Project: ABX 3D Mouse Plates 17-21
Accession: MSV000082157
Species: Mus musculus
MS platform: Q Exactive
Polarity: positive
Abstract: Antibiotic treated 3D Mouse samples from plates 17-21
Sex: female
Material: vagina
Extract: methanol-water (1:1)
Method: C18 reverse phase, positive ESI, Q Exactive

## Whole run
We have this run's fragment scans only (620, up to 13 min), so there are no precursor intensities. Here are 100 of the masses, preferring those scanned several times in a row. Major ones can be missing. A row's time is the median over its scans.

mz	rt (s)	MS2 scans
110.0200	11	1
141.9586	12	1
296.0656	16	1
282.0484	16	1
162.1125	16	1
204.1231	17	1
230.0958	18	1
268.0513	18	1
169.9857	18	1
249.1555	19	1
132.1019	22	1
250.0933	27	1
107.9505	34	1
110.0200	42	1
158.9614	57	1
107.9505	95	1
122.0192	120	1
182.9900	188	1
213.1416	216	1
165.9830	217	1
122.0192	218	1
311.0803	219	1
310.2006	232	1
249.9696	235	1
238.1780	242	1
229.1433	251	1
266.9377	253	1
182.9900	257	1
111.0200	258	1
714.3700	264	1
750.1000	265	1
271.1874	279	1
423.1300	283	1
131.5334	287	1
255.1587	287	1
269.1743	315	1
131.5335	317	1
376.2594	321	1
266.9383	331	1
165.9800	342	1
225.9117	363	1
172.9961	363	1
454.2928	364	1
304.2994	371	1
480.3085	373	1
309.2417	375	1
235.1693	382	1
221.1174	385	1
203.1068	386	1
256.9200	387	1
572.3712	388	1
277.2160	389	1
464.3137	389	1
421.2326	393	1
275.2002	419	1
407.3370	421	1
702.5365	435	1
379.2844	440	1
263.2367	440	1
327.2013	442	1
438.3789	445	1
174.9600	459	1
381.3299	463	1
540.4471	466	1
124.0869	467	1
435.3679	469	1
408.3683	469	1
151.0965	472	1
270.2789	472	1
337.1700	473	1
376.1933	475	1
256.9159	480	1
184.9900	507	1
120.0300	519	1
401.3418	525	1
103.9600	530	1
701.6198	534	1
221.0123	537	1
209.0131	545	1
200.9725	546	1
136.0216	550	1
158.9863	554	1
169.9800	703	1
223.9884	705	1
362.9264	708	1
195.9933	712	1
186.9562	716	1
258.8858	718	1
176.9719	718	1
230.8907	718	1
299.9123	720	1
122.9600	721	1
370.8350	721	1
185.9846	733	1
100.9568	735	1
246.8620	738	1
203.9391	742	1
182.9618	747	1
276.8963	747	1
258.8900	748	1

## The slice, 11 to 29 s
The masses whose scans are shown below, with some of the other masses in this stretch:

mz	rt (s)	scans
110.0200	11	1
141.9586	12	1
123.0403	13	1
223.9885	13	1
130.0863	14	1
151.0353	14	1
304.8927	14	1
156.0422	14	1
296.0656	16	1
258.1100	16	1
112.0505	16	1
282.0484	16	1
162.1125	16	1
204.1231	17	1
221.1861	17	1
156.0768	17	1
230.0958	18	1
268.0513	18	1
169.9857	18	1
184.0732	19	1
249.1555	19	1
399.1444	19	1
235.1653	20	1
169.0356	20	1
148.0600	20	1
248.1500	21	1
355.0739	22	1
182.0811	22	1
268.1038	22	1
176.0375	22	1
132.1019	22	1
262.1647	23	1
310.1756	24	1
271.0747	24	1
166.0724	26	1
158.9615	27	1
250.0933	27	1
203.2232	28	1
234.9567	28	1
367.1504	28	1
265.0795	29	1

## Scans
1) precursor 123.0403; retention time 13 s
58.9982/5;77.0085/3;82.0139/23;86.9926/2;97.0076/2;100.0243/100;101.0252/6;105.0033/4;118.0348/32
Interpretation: Probably not a sample metabolite as such: magnesium adduct ion, MgC4H7N2O+. Estimated probability 0.89.

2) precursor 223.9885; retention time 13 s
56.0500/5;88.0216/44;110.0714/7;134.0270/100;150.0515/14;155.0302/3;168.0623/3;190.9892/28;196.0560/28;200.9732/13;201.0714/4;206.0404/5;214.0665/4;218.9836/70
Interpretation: Reads as inorganic or metal-containing ion. A better scan would help confirm this. Estimated probability 0.78.

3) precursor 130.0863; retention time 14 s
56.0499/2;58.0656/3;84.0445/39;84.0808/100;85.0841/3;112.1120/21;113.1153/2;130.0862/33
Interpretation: Tentatively Pipecolic acid, O=C(O)C1CCCCN1 (C6H11NO2, [M+H]+). Estimated probability 0.69. Class: Carboxylic acids and derivatives.
Annotated peaks: 84.0445 C4H6NO+; 84.0808 C5H10N+; 130.0862 C6H12NO2+ precursor
Chance of each structure for C6H11NO2 [M+H]+: Pipecolic acid, O=C(O)C1CCCCN1, p=69%; something else, p=31%

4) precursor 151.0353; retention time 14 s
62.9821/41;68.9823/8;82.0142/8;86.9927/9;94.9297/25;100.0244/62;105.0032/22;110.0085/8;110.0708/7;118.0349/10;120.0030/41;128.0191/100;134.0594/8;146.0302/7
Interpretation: Probably not a sample metabolite as such: magnesium adduct ion, MgC5H7N2O2+. A better scan would help confirm this. Estimated probability 0.77.

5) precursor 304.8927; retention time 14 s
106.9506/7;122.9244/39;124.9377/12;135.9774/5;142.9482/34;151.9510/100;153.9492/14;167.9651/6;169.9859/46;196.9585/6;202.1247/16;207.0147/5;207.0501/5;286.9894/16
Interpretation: Reads as inorganic or metal-containing ion. Estimated probability 0.80.

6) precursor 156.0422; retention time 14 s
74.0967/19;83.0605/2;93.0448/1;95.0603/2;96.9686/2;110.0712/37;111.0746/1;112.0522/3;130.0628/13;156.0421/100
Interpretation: Reads as inorganic or metal-containing ion. A better scan would help confirm this. Estimated probability 0.78.

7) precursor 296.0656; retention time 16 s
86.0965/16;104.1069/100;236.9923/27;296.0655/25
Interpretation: [M+K]+ of C8H20NO6P, probably Glycero-3-phosphocholine, C[N+](C)(C)CCOP(=O)([O-])OCC(O)CO. Estimated probability 0.87. Class: Glycerophospholipids.
Annotated peaks: 86.0965 C5H12N+; 104.1069 C5H14NO+ choline; 236.9923 C5H11KO6P+; 296.0655 C8H20KNO6P+ precursor
Chance of each structure for C8H20NO6P [M+K]+: Glycero-3-phosphocholine, C[N+](C)(C)CCOP(=O)([O-])OCC(O)CO, p=87%; something else, p=13%

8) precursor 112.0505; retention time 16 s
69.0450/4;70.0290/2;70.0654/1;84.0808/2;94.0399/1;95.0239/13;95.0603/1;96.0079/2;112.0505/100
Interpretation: [M+H]+ of C4H5N3O, probably Cytosine, N=c1ccnc(O)[nH]1. Estimated probability 0.76.
Annotated peaks: 69.0450 C3H5N2+; 70.0290 C3H4NO+; 94.0399 C4H4N3+; 95.0239 C4H3N2O+; 112.0505 C4H6N3O+ precursor
Chance of each structure for C4H5N3O [M+H]+: Cytosine, N=c1ccnc(O)[nH]1, p=76%; something else, p=24%

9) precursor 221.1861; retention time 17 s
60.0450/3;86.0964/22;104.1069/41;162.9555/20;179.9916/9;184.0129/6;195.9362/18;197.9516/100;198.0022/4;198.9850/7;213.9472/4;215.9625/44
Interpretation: Formula: undetermined. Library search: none.

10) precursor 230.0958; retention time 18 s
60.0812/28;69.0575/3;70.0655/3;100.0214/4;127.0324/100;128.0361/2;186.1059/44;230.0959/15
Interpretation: C9H15N3O2S, seen as [M+H]+. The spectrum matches Ergothioneine, [nH]1c(CC(C(=O)[O-])[N+](C)(C)C)c[nH]c1=S (MSI level 2). Belongs to Organic acids and derivatives / Carboxylic acids and derivatives.
Annotated peaks: 60.0812 C3H10N+ protonated trimethylamine; 100.0214 C4H6NS+; 127.0324 C5H7N2S+; 186.1059 C8H16N3S+; 230.0959 C9H16N3O2S+ precursor

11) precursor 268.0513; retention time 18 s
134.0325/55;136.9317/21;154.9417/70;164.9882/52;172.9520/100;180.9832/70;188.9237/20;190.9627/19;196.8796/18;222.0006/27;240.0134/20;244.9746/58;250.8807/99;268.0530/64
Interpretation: Appears at about the same time as scan 10, and together they fit one molecule, C9H15N3O2S, as [M+H]+ there and [M+K]+ here. That would make the ion C9H15KN3O2S+.

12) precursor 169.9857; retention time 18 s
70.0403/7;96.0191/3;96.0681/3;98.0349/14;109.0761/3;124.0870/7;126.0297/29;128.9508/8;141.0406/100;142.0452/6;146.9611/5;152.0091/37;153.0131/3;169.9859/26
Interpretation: Reads as inorganic or metal-containing ion. A better scan would help confirm this. Estimated probability 0.78.

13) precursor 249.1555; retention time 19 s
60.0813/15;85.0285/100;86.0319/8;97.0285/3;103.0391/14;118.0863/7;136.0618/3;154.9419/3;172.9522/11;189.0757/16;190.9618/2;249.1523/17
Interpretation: Formula candidates: C9H21N4O4+, score 0.26. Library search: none.

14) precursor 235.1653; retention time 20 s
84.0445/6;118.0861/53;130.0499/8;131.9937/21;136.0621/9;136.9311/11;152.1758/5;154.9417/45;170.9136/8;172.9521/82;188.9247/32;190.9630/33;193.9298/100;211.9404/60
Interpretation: Ion formula C10H23N2O4+; adduct and structure open. Some main peaks are unassigned, so the spectrum may be mixed.

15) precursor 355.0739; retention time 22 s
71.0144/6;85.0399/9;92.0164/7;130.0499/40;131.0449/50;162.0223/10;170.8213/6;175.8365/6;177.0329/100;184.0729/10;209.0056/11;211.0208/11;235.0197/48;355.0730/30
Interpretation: [M+H]+ of C10H18N4O6S2; probably Cys-Gly disulfide, NC(CSSCC(N)C(=O)NCC(=O)O)C(=O)NCC(=O)O or a near isomer. Estimated probability 0.72. Class: Carboxylic acids and derivatives.
Annotated peaks: 85.0399 C3H5N2O+; 92.0164 C2H6NOS+; 130.0499 C5H8NO3+; 131.0449 C4H7N2O3+; 162.0223 C5H8NO3S+; 177.0329 C5H9N2O3S+; 209.0056 C5H9N2O3S2+; 211.0208 C5H11N2O3S2+; 235.0197 C7H11N2O3S2+; 355.0730 C10H19N4O6S2+ precursor

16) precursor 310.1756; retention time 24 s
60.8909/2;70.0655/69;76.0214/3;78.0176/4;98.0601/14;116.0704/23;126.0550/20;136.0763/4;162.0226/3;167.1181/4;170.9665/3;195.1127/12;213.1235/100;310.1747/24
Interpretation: [M+H]+ of C15H23N3O4; probably Pro-Pro-Pro, O=C(O)C1CCCN1C(=O)C1CCCN1C(=O)C1CCCN1 or a near isomer. Estimated probability 0.79. Class: Polypeptides.
Annotated peaks: 70.0655 C4H8N+; 78.0176 CH4NO3+; 98.0601 C5H8NO+; 116.0704 C5H10NO2+; 126.0550 C6H8NO2+; 136.0763 C8H10NO+; 167.1181 C9H15N2O+; 195.1127 C10H15N2O2+; 213.1235 C10H17N2O3+; 310.1747 C15H24N3O4+ precursor

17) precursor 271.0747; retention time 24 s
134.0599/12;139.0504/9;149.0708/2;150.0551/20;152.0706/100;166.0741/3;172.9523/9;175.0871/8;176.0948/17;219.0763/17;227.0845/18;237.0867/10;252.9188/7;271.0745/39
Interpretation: Tentatively Cc1ncc(CO)c(C2NC(C(=O)O)CS2)c1O (C11H14N2O4S, [M+H]+). Estimated probability 0.54.
Annotated peaks: 134.0599 C8H8NO+; 139.0504 C6H7N2O2+; 150.0551 C8H8NO2+; 152.0706 C8H10NO2+; 175.0871 C10H11N2O+; 176.0948 C10H12N2O+•; 219.0763 C11H11N2O3+; 227.0845 C10H15N2O2S+; 237.0867 C11H13N2O4+; 271.0745 C11H15N2O4S+ precursor
Chance of each structure for C11H14N2O4S [M+H]+: Cc1ncc(CO)c(C2NC(C(=O)O)CS2)c1O, p=54%; Cc1ncc(CO)c(C=NC(CS)C(=O)O)c1O (in silico), p=7%; something else, p=39%

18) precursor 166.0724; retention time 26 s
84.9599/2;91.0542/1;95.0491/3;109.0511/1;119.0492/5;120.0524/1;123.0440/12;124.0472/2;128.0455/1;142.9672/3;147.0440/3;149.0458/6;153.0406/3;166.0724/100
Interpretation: Tentative composition C6H8N5O+.

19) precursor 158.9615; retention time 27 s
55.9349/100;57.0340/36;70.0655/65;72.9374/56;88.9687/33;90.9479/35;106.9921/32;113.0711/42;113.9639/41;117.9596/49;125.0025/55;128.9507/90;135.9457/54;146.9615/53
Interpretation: Reads as salt cluster ion. Estimated probability 0.80.

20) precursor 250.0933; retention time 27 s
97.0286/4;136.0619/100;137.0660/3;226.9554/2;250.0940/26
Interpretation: Ion formula C10H12N5O3+; adduct and structure open. Estimated probability 1.00.
Annotated peaks: 97.0286 C5H5O2+; 136.0619 C5H6N5+; 250.0940 C10H12N5O3+ precursor

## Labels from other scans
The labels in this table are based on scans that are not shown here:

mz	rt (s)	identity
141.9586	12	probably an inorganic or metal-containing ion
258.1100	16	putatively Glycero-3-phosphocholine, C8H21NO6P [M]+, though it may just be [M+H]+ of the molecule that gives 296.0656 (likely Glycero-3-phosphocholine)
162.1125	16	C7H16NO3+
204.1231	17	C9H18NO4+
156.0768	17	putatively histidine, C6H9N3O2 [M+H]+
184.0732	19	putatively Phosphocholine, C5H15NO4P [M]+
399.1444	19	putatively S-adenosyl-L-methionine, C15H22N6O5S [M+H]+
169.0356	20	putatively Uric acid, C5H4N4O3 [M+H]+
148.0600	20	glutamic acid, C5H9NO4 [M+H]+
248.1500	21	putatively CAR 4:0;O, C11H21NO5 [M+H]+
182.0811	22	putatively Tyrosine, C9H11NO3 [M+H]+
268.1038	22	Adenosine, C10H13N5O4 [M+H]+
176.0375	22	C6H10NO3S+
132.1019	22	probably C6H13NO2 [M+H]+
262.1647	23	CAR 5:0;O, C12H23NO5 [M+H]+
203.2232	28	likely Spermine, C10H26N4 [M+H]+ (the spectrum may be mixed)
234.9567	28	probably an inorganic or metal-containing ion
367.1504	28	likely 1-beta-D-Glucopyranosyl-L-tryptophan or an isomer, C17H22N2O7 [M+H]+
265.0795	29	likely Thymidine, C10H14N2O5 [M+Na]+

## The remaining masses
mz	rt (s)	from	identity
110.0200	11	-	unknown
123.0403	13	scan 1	probably a magnesium adduct ion
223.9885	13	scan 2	probably an inorganic or metal-containing ion
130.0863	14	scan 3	tentatively Pipecolic acid, C6H11NO2 [M+H]+
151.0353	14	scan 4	probably a magnesium adduct ion
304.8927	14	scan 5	probably an inorganic or metal-containing ion
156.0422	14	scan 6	probably an inorganic or metal-containing ion
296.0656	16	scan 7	likely Glycero-3-phosphocholine, C8H20NO6P [M+K]+
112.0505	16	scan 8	likely Cytosine, C4H5N3O [M+H]+
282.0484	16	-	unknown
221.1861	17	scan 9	unknown
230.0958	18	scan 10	putatively Ergothioneine, C9H15N3O2S [M+H]+
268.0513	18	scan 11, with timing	probably [M+K]+ of the molecule that gives 230.0958 (putatively Ergothioneine)
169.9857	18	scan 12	probably an inorganic or metal-containing ion
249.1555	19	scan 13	unknown
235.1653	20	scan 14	probably C10H23N2O4+ (the spectrum may be mixed)
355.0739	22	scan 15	likely Cys-Gly disulfide or an isomer, C10H18N4O6S2 [M+H]+
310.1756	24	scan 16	likely Pro-Pro-Pro or an isomer, C15H23N3O4 [M+H]+
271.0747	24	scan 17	tentatively Cc1ncc(CO)c(C2NC(C(=O)O)CS2)c1O, C11H14N2O4S [M+H]+
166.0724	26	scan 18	tentatively C6H8N5O+
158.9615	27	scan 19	probably a salt cluster ion
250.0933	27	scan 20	C10H12N5O3+

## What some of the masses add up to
- At 18 s, 2 masses probably come from one molecule, putatively Ergothioneine (C9H15N3O2S): 230.0958 [M+H]+ and 268.0513 [M+K]+.